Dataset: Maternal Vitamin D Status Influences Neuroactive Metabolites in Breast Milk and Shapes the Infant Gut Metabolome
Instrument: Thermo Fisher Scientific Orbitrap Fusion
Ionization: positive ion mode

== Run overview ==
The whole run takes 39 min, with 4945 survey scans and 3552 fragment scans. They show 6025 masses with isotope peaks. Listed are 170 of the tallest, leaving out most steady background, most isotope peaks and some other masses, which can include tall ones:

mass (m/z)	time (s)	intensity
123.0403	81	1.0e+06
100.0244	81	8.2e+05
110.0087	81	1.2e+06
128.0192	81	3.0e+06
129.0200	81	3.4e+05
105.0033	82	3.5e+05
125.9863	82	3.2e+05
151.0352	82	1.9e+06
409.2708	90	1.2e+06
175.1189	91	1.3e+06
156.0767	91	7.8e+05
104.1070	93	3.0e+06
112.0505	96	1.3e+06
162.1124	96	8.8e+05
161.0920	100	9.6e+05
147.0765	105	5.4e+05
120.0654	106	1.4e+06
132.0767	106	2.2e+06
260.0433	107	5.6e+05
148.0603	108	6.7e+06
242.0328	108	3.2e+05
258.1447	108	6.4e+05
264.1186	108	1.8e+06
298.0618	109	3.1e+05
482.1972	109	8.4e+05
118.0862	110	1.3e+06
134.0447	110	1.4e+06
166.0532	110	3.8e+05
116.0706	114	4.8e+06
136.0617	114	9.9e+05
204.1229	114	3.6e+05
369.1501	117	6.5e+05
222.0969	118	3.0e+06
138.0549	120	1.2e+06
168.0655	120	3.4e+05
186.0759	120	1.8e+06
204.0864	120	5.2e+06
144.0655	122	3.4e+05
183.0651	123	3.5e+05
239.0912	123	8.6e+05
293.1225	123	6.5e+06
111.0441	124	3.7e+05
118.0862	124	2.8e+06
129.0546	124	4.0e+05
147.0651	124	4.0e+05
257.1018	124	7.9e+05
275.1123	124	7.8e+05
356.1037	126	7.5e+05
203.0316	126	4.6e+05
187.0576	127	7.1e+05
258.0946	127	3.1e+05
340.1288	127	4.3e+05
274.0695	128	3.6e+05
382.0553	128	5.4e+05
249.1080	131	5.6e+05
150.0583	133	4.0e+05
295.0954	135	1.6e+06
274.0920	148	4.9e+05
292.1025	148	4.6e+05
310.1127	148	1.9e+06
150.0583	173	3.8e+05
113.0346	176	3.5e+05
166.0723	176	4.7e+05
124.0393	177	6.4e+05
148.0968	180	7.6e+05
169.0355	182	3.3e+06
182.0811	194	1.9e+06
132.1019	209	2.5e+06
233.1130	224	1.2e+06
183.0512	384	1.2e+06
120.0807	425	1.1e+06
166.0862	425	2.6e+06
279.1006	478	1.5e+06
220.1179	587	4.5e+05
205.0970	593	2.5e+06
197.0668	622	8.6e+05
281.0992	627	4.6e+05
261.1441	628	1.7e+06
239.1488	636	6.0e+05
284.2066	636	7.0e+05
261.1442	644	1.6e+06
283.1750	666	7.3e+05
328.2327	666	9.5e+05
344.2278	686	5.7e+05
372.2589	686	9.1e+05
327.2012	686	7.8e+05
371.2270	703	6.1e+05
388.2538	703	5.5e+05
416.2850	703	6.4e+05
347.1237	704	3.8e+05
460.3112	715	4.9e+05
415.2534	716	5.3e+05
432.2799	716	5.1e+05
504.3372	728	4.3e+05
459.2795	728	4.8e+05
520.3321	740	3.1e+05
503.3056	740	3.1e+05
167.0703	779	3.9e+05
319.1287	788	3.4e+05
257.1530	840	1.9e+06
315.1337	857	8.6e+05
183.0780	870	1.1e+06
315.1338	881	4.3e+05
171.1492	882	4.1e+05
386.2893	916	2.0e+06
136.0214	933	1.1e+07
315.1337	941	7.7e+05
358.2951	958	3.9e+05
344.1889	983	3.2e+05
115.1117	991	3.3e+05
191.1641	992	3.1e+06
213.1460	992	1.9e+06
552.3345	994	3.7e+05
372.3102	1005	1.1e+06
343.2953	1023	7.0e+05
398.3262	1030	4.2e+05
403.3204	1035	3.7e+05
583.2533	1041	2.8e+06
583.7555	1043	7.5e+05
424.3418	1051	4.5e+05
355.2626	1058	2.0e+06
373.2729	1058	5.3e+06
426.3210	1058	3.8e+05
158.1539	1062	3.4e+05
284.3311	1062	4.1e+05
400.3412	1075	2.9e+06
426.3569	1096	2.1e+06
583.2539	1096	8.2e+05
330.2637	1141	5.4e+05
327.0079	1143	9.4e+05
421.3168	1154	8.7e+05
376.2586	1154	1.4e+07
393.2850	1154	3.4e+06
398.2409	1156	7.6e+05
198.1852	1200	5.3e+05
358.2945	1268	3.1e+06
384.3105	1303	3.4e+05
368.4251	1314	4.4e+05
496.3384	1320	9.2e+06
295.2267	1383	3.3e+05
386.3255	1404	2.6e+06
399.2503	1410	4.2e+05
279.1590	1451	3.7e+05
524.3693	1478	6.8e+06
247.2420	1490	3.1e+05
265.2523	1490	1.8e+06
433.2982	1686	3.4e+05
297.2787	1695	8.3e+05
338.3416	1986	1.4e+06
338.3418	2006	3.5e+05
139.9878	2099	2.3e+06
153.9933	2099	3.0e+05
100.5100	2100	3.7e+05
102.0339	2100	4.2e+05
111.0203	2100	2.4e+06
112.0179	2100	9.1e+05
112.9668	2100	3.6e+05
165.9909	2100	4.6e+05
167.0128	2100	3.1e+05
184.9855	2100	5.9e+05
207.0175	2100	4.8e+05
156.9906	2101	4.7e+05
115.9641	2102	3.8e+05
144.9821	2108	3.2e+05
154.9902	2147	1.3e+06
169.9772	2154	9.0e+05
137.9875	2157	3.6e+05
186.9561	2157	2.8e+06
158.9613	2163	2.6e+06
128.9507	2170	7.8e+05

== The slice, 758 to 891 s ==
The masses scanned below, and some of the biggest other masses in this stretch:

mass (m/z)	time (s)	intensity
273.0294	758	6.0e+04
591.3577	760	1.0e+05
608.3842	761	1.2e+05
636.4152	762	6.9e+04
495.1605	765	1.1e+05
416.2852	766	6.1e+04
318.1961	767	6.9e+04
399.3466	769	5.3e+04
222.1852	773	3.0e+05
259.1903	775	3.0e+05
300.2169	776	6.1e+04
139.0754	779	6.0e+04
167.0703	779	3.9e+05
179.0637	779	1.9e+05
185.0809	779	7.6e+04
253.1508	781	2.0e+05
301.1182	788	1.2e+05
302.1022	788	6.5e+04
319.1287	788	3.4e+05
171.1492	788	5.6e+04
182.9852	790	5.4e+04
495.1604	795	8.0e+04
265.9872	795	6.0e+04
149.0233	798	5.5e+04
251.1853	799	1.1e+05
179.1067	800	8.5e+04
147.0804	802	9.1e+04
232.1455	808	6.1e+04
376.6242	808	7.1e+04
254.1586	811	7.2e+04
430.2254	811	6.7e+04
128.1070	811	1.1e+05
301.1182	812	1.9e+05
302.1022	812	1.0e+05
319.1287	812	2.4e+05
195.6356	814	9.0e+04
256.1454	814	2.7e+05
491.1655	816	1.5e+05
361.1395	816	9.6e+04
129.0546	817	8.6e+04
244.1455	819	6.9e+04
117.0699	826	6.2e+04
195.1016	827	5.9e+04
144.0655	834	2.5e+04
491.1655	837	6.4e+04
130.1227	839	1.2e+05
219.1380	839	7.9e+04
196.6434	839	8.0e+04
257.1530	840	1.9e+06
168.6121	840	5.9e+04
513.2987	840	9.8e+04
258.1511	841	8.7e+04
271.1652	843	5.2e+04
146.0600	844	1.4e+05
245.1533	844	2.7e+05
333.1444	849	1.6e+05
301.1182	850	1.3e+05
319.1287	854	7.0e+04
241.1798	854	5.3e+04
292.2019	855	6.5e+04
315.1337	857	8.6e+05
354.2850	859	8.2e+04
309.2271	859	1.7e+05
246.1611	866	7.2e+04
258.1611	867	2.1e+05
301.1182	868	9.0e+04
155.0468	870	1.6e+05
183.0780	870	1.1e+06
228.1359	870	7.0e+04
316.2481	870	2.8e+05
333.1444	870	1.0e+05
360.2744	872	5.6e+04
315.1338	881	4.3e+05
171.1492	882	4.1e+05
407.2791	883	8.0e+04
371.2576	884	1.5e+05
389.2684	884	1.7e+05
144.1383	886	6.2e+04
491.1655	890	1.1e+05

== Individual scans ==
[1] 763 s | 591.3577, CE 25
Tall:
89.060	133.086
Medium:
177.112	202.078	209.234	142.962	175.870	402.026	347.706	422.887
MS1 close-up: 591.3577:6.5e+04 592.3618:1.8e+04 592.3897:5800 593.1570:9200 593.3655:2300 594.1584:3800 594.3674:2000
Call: HO-PEG13-OH, OCCOCCOCCOCCOCCOCCOCCOCCOCCOCCOCCOCCOCCO; C26H54O14, [M+H]+. No standard was run. Estimated probability 0.91.
Chance of each structure for C26H54O14 [M+H]+: HO-PEG13-OH, OCCOCCOCCOCCOCCOCCOCCOCCOCCOCCOCCOCCOCCO (0.91) | something else (0.09)
Annotated peaks: 89.060 C4H9O2+ (*CCOCCO) | 133.086 C6H13O3+ (*CCOCCOCCO) | 177.112 C8H17O4+ (*CCOCCOCCOCCO)

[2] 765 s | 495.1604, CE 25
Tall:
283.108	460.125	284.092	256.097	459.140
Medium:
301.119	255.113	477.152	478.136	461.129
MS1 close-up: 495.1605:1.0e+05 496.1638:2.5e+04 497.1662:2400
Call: Ion formula probably C22H27N2O11+. Estimated probability 0.54.
Annotated peaks: 255.113 C15H15N2O2+ | 256.097 C15H14NO3+ | 283.108 C16H15N2O3+ | 284.092 C16H14NO4+ | 301.119 C16H17N2O4+ | 459.140 C22H23N2O9+ (loss of 2 H2O) | 460.125 C22H22NO10+ (loss of H2O + NH3) | 477.152 C22H25N2O10+ (loss of H2O) | 478.136 C22H24NO11+ (loss of NH3)

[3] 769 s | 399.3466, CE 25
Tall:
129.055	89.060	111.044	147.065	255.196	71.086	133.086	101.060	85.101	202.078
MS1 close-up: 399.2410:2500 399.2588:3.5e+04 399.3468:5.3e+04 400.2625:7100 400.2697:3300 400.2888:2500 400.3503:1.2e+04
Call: Ion C24H47O4+, likely [M+H]+ of C24H46O4; structure open. Estimated probability 0.94.
Chance of each structure for C24H46O4 [M+H]+: bis(7-methyloctyl) hexanedioate, CC(C)CCCCCCOC(=O)CCCCC(=O)OCCCCCCC(C)C (0.21) | bis(3,5,5-trimethylhexyl) hexanedioate, CC(CCOC(=O)CCCCC(=O)OCCC(C)CC(C)(C)C)CC(C)(C)C (0.05) | something else (0.74)
Annotated peaks: 71.086 C5H11+ | 85.101 C6H13+ | 101.060 C5H9O2+ | 111.044 C6H7O2+ | 129.055 C6H9O3+ | 147.065 C6H11O4+ | 255.196 C15H27O3+

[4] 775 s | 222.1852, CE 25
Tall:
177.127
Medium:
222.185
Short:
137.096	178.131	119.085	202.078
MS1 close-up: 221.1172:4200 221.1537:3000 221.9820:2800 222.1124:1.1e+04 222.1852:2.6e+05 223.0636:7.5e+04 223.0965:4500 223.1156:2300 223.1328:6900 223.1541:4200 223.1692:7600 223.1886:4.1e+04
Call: The ion is C14H24NO+. Estimated probability 0.99.
Annotated peaks: 137.096 C9H13O+ (loss of C5H11N) | 177.127 C12H17O+ (loss of C2H7N) | 222.185 C14H24NO+ precursor

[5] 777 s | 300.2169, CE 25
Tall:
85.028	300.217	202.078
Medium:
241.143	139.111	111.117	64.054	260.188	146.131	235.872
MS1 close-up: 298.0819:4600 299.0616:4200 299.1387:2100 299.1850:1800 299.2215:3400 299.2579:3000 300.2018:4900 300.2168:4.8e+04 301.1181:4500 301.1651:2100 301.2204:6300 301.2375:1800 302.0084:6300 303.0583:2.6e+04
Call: The ion is C16H30NO4+. Estimated probability 1.00.
Annotated peaks: 85.028 C4H5O2+ | 111.117 C8H15+ | 139.111 C9H15O+ | 241.143 C13H21O4+ (loss of C3H9N) | 300.217 C16H30NO4+ precursor

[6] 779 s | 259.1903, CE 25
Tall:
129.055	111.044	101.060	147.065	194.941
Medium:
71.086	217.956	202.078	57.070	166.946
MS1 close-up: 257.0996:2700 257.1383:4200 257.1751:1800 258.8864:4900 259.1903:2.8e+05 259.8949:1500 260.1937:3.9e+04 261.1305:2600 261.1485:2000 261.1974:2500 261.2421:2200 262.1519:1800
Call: Ion C14H27O4+, likely [M+H]+ of C14H26O4; structure open. Estimated probability 0.97.
Chance of each structure for C14H26O4 [M+H]+: Mono(2-ethylhexyl) adipate, CCCCC(CC)COC(=O)CCCCC(=O)O (0.12) | Diisobutyl adipate, CC(C)COC(=O)CCCCC(=O)OCC(C)C (0.06) | dibutyladipate, CCCCOC(=O)CCCCC(=O)OCCCC (0.04) | something else (0.78)
Annotated peaks: 57.070 C4H9+ | 71.086 C5H11+ | 101.060 C5H9O2+ | 111.044 C6H7O2+ | 129.055 C6H9O3+ | 147.065 C6H11O4+

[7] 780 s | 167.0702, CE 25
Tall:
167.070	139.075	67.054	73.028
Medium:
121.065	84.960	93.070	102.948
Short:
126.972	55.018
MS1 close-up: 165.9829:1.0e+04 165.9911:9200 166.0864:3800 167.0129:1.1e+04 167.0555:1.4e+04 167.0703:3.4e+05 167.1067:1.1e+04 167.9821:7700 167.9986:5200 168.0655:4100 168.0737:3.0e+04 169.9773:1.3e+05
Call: The ion is C9H11O3+. Estimated probability 1.00.
Annotated peaks: 55.018 C3H3O+ | 67.054 C5H7+ | 73.028 C3H5O2+ (loss of C6H6O) | 93.070 C7H9+ (loss of C2H2O3) | 121.065 C8H9O+ (loss of CH2O2) | 139.075 C8H11O2+ (loss of CO) | 167.070 C9H11O3+ precursor

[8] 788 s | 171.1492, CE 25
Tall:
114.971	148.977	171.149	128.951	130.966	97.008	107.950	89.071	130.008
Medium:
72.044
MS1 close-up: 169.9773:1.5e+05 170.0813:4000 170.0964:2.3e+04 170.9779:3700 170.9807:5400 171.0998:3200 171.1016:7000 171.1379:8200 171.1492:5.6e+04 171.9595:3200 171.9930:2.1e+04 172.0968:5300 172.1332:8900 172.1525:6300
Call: Ion formula probably C9H19N2O+. Some main peaks are unassigned, so the spectrum may be mixed.

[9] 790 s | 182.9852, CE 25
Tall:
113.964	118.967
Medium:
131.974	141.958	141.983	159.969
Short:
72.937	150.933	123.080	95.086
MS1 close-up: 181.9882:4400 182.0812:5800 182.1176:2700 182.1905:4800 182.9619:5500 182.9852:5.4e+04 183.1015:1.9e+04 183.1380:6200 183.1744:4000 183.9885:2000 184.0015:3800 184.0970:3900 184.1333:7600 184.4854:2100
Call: Reads as inorganic or metal-containing ion. Estimated probability 0.80.

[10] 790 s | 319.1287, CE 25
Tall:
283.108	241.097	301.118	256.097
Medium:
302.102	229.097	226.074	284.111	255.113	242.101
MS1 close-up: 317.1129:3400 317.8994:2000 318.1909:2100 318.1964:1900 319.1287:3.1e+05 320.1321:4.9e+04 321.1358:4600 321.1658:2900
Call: Ion C16H19N2O5+, likely [M+H]+ of C16H18N2O5; structure open. Estimated probability 0.98.
Chance of each structure for C16H18N2O5 [M+H]+: C=CC1=C(C)C(=O)NC1(O)C=C1NC(=O)C(CCC(=O)O)=C1C (0.19) | C=CC1=C(C)C(=O)NC1=CC1(O)NC(=O)C(CCC(=O)O)=C1C (0.08) | C=CC1=C(C)C(O)(C=C2NC(=O)C(CCC(=O)O)=C2C)NC1=O (0.06) | something else (0.67)
Annotated peaks: 226.074 C13H10N2O2+• | 229.097 C13H13N2O2+ (loss of C3H6O3) | 241.097 C14H13N2O2+ (loss of C2H6O3) | 255.113 C15H15N2O2+ (loss of CH2O2 + H2O) | 256.097 C15H14NO3+ (loss of CH5NO2) | 283.108 C16H15N2O3+ (loss of 2 H2O) | 301.118 C16H17N2O4+ (loss of H2O) | 302.102 C16H16NO5+ (loss of NH3)

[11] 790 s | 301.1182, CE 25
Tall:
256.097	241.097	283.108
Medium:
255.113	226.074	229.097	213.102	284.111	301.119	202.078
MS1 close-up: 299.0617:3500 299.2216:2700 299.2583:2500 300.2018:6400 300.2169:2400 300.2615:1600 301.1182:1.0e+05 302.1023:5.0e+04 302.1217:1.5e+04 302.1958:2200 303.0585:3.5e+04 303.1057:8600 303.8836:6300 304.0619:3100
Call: Elutes with scan 10, and the two masses fit one molecule, C16H18N2O5, as [M+H]+ there and [M+H-H2O]+ here. So this ion is probably C16H17N2O4+.
Annotated peaks: 213.102 C13H13N2O+ (loss of C3H4O3) | 226.074 C13H10N2O2+• | 229.097 C13H13N2O2+ (loss of C3H4O2) | 241.097 C14H13N2O2+ (loss of C2H4O2) | 255.113 C15H15N2O2+ (loss of CH2O2) | 256.097 C15H14NO3+ (loss of CH3NO) | 283.108 C16H15N2O3+ (loss of H2O) | 301.119 C16H17N2O4+ precursor

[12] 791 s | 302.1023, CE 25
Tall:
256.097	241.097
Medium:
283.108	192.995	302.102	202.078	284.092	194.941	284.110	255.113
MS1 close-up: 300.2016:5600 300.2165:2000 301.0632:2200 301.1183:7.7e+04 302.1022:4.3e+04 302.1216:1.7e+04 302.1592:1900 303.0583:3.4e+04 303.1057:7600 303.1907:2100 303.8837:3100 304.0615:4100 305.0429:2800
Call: Appears at about the same time as scan 10, and together they fit one molecule, C16H18N2O5, as [M+H]+ there and [M+H-NH3]+ here. The ion is then C16H16NO5+.

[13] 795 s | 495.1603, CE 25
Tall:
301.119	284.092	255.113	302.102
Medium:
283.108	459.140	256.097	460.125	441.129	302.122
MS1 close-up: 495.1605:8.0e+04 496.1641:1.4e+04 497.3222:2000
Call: Formula only (level 4): C22H26N2O11, [M+H]+.
Annotated peaks: 255.113 C15H15N2O2+ | 256.097 C15H14NO3+ | 283.108 C16H15N2O3+ | 284.092 C16H14NO4+ | 301.119 C16H17N2O4+ | 302.102 C16H16NO5+ | 441.129 C22H21N2O8+ (loss of 3 H2O) | 459.140 C22H23N2O9+ (loss of 2 H2O) | 460.125 C22H22NO10+ (loss of H2O + NH3)

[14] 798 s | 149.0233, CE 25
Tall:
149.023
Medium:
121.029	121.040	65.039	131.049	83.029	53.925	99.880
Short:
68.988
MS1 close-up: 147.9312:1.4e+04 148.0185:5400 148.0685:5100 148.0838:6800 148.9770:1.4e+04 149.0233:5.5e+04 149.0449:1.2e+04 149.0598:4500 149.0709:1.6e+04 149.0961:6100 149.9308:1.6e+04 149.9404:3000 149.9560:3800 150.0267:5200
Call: The ion is C8H5O3+. The spectrum may be mixed.

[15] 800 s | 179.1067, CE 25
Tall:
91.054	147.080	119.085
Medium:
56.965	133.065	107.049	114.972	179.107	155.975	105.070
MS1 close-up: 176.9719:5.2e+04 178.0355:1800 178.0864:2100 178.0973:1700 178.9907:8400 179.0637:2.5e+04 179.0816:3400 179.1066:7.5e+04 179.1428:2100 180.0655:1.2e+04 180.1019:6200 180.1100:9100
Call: The ion is C11H15O2+. Estimated probability 1.00.
Annotated peaks: 91.054 C7H7+ (loss of C4H8O2) | 105.070 C8H9+ (loss of C3H6O2) | 107.049 C7H7O+ (loss of C4H8O) | 119.085 C9H11+ (loss of C2H4O2) | 133.065 C9H9O+ (loss of C2H6O) | 147.080 C10H11O+ (loss of CH4O) | 179.107 C11H15O2+ precursor

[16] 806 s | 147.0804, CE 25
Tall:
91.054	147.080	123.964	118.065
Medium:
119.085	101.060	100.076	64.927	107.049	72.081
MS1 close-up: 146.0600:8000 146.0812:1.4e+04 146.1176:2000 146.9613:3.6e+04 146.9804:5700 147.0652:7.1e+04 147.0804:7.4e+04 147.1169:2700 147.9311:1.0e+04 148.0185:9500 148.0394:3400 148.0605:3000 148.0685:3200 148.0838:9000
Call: The ion is C10H11O+. Estimated probability 0.96.
Annotated peaks: 91.054 C7H7+ (loss of C3H4O) | 107.049 C7H7O+ (loss of C3H4) | 119.085 C9H11+ (loss of CO) | 147.080 C10H11O+ precursor

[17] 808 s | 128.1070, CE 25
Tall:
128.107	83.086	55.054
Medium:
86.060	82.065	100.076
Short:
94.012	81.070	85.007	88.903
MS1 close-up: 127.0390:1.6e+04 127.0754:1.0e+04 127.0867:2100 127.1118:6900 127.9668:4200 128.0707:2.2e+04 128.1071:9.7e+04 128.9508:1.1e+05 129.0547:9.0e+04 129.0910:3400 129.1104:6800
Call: The ion is C7H14NO+. Estimated probability 1.00.
Chance of each structure for C7H13NO [M+H]+: N-Cyclohexylformamide, O=CNC1CCCCC1 (0.41) | something else (0.59)
Annotated peaks: 55.054 C4H7+ (loss of C3H7NO) | 81.070 C6H9+ (loss of CH5NO) | 82.065 C5H8N+ (loss of C2H6O) | 83.086 C6H11+ (loss of CH3NO) | 86.060 C4H8NO+ (loss of C3H6) | 100.076 C5H10NO+ (loss of C2H4) | 128.107 C7H14NO+ precursor

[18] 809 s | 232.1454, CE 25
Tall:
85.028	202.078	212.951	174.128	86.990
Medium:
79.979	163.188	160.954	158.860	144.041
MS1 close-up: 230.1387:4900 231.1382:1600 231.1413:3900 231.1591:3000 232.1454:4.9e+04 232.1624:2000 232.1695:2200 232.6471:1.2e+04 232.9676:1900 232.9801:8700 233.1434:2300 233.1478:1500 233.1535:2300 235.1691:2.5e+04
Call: Fragments with one fitting formula: 174.128 C12H16N+. Formula: undetermined. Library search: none.

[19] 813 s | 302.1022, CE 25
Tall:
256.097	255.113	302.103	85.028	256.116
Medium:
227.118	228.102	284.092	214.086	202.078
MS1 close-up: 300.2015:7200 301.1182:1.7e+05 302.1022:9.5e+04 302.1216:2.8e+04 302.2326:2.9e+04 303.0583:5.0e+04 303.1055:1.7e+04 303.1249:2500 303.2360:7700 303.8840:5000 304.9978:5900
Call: The ion is C16H16NO5+. Another ion of the same compound would help confirm this.

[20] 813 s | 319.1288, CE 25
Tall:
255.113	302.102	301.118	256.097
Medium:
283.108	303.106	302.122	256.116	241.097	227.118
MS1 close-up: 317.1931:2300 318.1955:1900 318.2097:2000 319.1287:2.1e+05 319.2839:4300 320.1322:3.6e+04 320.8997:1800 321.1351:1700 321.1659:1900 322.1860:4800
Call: Ion C16H19N2O5+, likely [M+H]+ of C16H18N2O5; structure open. Estimated probability 0.89.
Chance of each structure for C16H18N2O5 [M+H]+: C=CC1=C(C)C(=O)NC1=CC1(O)NC(=O)C(CCC(=O)O)=C1C (0.16) | C=CC1=C(C)C(=O)NC1(O)C=C1NC(=O)C(CCC(=O)O)=C1C (0.15) | C=CC1=C(C)C(O)(C=C2NC(=O)C(CCC(=O)O)=C2C)NC1=O (0.12) | C=CC1=C(C)C(=CC2(O)NC(=O)C(CCC(=O)O)=C2C)NC1=O (0.12) | something else (0.45)
Annotated peaks: 227.118 C14H15N2O+ (loss of C2H4O4) | 241.097 C14H13N2O2+ (loss of C2H6O3) | 255.113 C15H15N2O2+ (loss of CH2O2 + H2O) | 256.097 C15H14NO3+ (loss of CH5NO2) | 283.108 C16H15N2O3+ (loss of 2 H2O) | 301.118 C16H17N2O4+ (loss of H2O) | 302.102 C16H16NO5+ (loss of NH3)

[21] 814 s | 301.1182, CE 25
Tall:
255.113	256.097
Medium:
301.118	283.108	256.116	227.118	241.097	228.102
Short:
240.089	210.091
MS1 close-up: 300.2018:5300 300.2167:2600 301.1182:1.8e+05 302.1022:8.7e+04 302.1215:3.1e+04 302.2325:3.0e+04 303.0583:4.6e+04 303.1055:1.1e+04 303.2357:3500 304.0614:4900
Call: Appears at about the same time as scan 20, and the two masses fit one molecule, C16H18N2O5, as [M+H]+ there and [M+H-H2O]+ here. The ion is then C16H17N2O4+.
Annotated peaks: 210.091 C14H12NO+ (loss of C2H5NO3) | 227.118 C14H15N2O+ (loss of C2H2O3) | 228.102 C14H14NO2+ (loss of C2H3NO2) | 241.097 C14H13N2O2+ (loss of C2H4O2) | 255.113 C15H15N2O2+ (loss of CH2O2) | 256.097 C15H14NO3+ (loss of CH3NO) | 283.108 C16H15N2O3+ (loss of H2O) | 301.118 C16H17N2O4+ precursor

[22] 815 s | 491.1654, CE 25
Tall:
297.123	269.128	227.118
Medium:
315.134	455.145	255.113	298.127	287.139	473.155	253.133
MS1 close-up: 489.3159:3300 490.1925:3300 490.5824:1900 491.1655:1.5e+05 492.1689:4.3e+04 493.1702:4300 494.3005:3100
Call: Ion formula probably C23H27N2O10+. Estimated probability 0.53.
Annotated peaks: 227.118 C14H15N2O+ | 253.133 C16H17N2O+ | 255.113 C15H15N2O2+ | 269.128 C16H17N2O2+ | 287.139 C16H19N2O3+ | 297.123 C17H17N2O3+ | 315.134 C17H19N2O4+ | 455.145 C23H23N2O8+ (loss of 2 H2O) | 473.155 C23H25N2O9+ (loss of H2O)

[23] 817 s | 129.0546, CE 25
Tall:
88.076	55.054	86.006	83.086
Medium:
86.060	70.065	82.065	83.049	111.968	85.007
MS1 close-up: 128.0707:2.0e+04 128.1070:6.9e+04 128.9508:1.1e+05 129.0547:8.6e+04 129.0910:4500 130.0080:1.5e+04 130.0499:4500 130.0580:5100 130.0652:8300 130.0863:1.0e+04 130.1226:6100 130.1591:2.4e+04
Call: Neutral losses: C2H2O3 to 55.054. Fragments with one fitting formula: 83.049 C5H7O+, 55.054 C4H7+. Formula: undetermined. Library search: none. The spectrum may be mixed.

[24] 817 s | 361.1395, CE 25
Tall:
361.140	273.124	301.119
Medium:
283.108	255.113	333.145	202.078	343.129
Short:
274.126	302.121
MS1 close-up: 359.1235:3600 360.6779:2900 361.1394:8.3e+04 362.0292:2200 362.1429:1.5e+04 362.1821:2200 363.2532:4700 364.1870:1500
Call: Ion C18H21N2O6+, likely [M+H]+ of C18H20N2O6; structure open. Estimated probability 0.94.
Chance of each structure for C18H20N2O6 [M+H]+: CC1=C(CCC(=O)O)C(=Cc2[nH]c(C=O)c(C)c2CCC(=O)O)NC1=O (in silico) (0.09) | Cc1c(-c2[nH]c(C=O)c(CCC(=O)O)c2C)[nH]c(C=O)c1CCC(=O)O (in silico) (0.03) | Cc1c(C=O)[nH]c(-c2[nH]c(C=O)c(C)c2CCC(=O)O)c1CCC(=O)O (in silico) (0.03) | something else (0.85)
Annotated peaks: 255.113 C15H15N2O2+ | 273.124 C15H17N2O3+ (loss of C3H4O3) | 283.108 C16H15N2O3+ (loss of C2H6O3) | 301.119 C16H17N2O4+ (loss of C2H4O2) | 333.145 C17H21N2O5+ (loss of CO) | 343.129 C18H19N2O5+ (loss of H2O) | 361.140 C18H21N2O6+ precursor

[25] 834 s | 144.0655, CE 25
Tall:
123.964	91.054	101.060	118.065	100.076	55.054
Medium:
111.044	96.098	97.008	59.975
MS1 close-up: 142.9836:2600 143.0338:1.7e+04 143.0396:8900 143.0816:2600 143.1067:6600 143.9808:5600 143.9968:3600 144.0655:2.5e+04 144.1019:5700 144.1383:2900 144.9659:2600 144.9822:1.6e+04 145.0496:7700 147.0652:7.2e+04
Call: Neutral losses: HNCO to 101.060, CO2 to 100.076. Fragments with one fitting formula: 111.044 C6H7O2+, 101.060 C5H9O2+, 100.076 C5H10NO+, 91.054 C7H7+, 55.054 C4H7+. Formula: undetermined. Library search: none.

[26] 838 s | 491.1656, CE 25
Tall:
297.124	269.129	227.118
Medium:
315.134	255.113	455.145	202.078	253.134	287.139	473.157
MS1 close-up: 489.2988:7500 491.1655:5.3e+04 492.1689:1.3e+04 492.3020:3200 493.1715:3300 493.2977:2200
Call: Ion formula probably C23H27N2O10+. Estimated probability 0.53.
Annotated peaks: 227.118 C14H15N2O+ | 253.134 C16H17N2O+ | 255.113 C15H15N2O2+ | 269.129 C16H17N2O2+ | 287.139 C16H19N2O3+ | 297.124 C17H17N2O3+ | 315.134 C17H19N2O4+ | 455.145 C23H23N2O8+ (loss of 2 H2O) | 473.157 C23H25N2O9+ (loss of H2O)

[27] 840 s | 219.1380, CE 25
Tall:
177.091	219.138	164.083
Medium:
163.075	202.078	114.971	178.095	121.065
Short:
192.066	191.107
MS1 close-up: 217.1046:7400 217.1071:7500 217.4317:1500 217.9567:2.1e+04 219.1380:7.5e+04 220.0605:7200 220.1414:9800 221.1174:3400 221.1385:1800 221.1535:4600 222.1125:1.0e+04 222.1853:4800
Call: The ion is C14H19O2+. This scan alone may not settle the call. Estimated probability 0.97.
Chance of each structure for C14H18O2 [M+H]+: 2,2,7,7-tetramethyl-3,6-dihydrofuro[3,2-g][1]benzofuran, CC1(C)Cc2ccc3c(c2O1)OC(C)(C)C3 (0.11) | 3,8-dimethyl-2,3,4,7,8,9-hexahydropyrano[2,3-g]chromene, CC1COc2cc3c(cc2C1)OCC(C)C3 (0.05) | 2,2-dimethyl-7-(2-methylprop-2-enoxy)-3H-1-benzofuran, C=C(C)COc1cccc2c1OC(C)(C)C2 (0.04) | something else (0.80)
Annotated peaks: 121.065 C8H9O+ (loss of C6H10O) | 163.075 C10H11O2+ (loss of C4H8) | 164.083 C10H12O2+• | 177.091 C11H13O2+ (loss of C3H6) | 191.107 C12H15O2+ (loss of C2H4) | 219.138 C14H19O2+ precursor

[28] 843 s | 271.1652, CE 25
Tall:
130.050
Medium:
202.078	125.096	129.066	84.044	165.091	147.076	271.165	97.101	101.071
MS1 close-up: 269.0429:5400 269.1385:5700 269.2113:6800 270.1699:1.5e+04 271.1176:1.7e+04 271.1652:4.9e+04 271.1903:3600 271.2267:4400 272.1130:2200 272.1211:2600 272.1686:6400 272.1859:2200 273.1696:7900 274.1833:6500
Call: Ion C13H23N2O4+, likely [M+H]+ of C13H22N2O4; structure open. Estimated probability 0.89. Likely class: Carboxylic acids and derivatives.
Annotated peaks: 84.044 C4H6NO+ | 97.101 C7H13+ | 101.071 C4H9N2O+ | 125.096 C8H13O+ | 129.066 C5H9N2O2+ | 130.050 C5H8NO3+ | 147.076 C5H11N2O3+ | 165.091 C10H13O2+ | 271.165 C13H23N2O4+ precursor

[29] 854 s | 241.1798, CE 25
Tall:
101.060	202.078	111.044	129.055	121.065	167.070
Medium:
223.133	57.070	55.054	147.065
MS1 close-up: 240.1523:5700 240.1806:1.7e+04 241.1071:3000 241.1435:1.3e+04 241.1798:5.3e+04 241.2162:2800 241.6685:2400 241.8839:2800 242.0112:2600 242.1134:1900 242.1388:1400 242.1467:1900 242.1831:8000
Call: Ion formula probably C14H25O3+. This scan alone may not settle the call. Estimated probability 0.89.
Chance of each structure for C14H26O4 [M+H-H2O]+: dibutyladipate, CCCCOC(=O)CCCCC(=O)OCCCC (0.18) | something else (0.82)
Annotated peaks: 55.054 C4H7+ | 57.070 C4H9+ | 101.060 C5H9O2+ | 111.044 C6H7O2+ | 121.065 C8H9O+ | 129.055 C6H9O3+

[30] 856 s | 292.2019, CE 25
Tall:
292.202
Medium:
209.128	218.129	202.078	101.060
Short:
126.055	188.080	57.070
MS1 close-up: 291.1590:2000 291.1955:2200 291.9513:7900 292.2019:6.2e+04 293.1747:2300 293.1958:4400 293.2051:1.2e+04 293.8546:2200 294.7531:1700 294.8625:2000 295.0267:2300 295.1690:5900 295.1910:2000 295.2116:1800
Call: Fragments with one fitting formula: 126.055 C6H8NO2+, 101.060 C5H9O2+, 57.070 C4H9+. Formula: undetermined. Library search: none.

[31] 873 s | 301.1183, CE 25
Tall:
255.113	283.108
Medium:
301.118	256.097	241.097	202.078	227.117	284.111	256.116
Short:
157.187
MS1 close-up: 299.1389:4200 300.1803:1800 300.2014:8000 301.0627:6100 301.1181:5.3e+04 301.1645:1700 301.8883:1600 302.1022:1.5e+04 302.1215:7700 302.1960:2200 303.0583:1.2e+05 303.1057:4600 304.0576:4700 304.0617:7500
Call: Ion C16H17N2O4+, likely [M+H]+ of C16H16N2O4; structure open. Estimated probability 0.82.
Chance of each structure for C16H16N2O4 [M+H]+: C=CC1=C(C)C(=CC2=C(C)C(=CCC(=O)O)C(=O)N2)NC1=O (in silico) (0.05) | C=CC1=C(C)C(=O)NC1=CC1=C(C)C(=CCC(=O)O)C(=O)N1 (in silico) (0.05) | something else (0.90)
Annotated peaks: 227.117 C14H15N2O+ (loss of C2H2O3) | 241.097 C14H13N2O2+ (loss of C2H4O2) | 255.113 C15H15N2O2+ (loss of CH2O2) | 256.097 C15H14NO3+ (loss of CH3NO) | 283.108 C16H15N2O3+ (loss of H2O) | 301.118 C16H17N2O4+ precursor

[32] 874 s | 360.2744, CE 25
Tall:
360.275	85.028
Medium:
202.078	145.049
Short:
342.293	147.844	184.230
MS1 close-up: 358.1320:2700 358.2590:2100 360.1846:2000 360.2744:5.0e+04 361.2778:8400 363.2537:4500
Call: Ion formula probably C19H38NO5+. Estimated probability 0.65.
Annotated peaks: 85.028 C4H5O2+ | 145.049 C6H9O4+ | 360.275 C19H38NO5+ precursor

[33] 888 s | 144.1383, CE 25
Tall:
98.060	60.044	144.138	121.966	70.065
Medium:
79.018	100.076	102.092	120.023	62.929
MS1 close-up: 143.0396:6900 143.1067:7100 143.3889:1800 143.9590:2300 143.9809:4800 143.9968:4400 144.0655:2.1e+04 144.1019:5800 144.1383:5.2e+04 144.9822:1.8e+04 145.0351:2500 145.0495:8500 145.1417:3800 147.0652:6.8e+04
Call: Ion C8H18NO+, likely [M+H]+ of C8H17NO; structure open.

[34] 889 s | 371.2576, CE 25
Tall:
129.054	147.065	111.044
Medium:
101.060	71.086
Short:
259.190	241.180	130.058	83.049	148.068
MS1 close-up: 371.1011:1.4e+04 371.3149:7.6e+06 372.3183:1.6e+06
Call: Ion C24H35O3+, likely [M+H-H2O]+ of C24H36O4; structure open. Another ion of the same compound would help confirm this. Estimated probability 0.75. The spectrum may be mixed.
Annotated peaks: 71.086 C5H11+ | 101.060 C5H9O2+ | 111.044 C6H7O2+ | 129.054 C6H9O3+

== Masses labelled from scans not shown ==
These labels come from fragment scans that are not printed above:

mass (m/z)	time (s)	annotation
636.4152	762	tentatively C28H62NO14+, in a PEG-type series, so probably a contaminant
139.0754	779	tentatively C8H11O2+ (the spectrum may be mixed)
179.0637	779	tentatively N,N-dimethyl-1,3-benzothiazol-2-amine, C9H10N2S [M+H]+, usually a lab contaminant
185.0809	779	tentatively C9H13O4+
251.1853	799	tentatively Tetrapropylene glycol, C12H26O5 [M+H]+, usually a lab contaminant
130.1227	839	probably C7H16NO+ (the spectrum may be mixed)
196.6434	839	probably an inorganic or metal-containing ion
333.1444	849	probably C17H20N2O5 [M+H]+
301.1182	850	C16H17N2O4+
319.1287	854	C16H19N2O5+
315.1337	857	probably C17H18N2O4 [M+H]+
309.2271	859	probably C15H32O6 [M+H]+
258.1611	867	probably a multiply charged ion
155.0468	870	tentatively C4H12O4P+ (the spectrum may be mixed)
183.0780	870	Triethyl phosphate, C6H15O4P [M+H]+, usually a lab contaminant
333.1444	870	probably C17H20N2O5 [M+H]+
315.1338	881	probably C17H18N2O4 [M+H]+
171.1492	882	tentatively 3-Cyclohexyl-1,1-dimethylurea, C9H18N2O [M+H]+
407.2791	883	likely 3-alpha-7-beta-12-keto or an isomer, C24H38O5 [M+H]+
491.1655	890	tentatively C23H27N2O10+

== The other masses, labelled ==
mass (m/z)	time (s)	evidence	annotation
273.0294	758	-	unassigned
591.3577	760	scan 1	HO-PEG13-OH, C26H54O14 [M+H]+, usually a lab contaminant
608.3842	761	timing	probably [M+NH4]+ of the molecule that gives 591.3577 (HO-PEG13-OH), usually a lab contaminant
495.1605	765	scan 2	tentatively C22H27N2O11+
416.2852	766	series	probably an ethoxylated polymer, in a series with steps of C2H4O
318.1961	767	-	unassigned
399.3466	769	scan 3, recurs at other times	probably C24H46O4 [M+H]+ (perhaps background, or a peak's tail)
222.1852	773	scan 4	C14H24NO+
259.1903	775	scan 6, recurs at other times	probably C14H26O4 [M+H]+ (perhaps background, or a peak's tail)
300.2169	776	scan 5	C16H30NO4+
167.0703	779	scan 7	C9H11O3+
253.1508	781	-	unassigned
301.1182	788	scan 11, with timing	probably [M+H-H2O]+ of the molecule that gives 319.1287 (C16H18N2O5)
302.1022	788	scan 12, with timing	probably [M+H-NH3]+ of the molecule that gives 319.1287 (C16H18N2O5)
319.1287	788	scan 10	probably C16H18N2O5 [M+H]+
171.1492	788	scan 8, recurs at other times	tentatively C9H19N2O+ (the spectrum may be mixed) (perhaps background, or a peak's tail)
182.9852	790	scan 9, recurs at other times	probably an inorganic or metal-containing ion (perhaps background, or a peak's tail)
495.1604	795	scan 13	probably C22H26N2O11 [M+H]+
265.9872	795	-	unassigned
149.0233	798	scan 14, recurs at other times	probably C8H5O3+ (the spectrum may be mixed) (perhaps background, or a peak's tail)
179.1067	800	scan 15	C11H15O2+
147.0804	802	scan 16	C10H11O+
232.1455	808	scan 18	unassigned
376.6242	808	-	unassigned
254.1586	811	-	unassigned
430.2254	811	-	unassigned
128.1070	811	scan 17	C7H14NO+
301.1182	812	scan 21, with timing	probably [M+H-H2O]+ of the molecule that gives 319.1287 (C16H18N2O5)
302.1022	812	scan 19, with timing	probably [M+H-NH3]+ of the molecule that gives 319.1287 (C16H18N2O5)
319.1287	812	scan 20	probably C16H18N2O5 [M+H]+
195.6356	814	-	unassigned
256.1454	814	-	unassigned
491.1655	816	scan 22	tentatively C23H27N2O10+
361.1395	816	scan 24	probably C18H20N2O6 [M+H]+
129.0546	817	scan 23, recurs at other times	unassigned (perhaps background, or a peak's tail)
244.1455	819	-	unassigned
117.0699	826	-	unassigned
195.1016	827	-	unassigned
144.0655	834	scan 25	unassigned
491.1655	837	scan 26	tentatively C23H27N2O10+
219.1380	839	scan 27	probably C14H19O2+
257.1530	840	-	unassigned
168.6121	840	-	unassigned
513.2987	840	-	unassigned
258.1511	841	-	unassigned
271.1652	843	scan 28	probably C13H22N2O4 [M+H]+
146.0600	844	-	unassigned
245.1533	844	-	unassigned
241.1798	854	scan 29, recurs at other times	tentatively C14H25O3+ (perhaps background, or a peak's tail)
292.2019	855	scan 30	unassigned
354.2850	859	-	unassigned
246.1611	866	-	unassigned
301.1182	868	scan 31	probably C16H16N2O4 [M+H]+
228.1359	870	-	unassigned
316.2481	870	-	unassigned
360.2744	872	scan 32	tentatively C19H38NO5+
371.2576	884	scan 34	probably C24H36O4 [M+H-H2O]+ (the spectrum may be mixed)
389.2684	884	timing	probably [M+H-H2O]+ of the molecule that gives 407.2791 (likely 3-alpha-7-beta-12-keto or an isomer)
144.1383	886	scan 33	probably C8H17NO [M+H]+

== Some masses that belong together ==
- At 760 s, 2 masses probably come from one molecule, HO-PEG13-OH (C26H54O14), usually a lab contaminant: 591.3577 [M+H]+ and 608.3842 [M+NH4]+.
- At 788 s, 3 masses probably come from one molecule, C16H18N2O5: 319.1287 [M+H]+, 301.1182 [M+H-H2O]+ and 302.1022 [M+H-NH3]+.
- At 812 s, 3 masses probably come from one molecule, C16H18N2O5: 319.1287 [M+H]+, 301.1182 [M+H-H2O]+ and 302.1022 [M+H-NH3]+.
- At 883 s, 2 masses probably come from one molecule, likely 3-alpha-7-beta-12-keto or an isomer (C24H38O5): 407.2791 [M+H]+ and 389.2684 [M+H-H2O]+.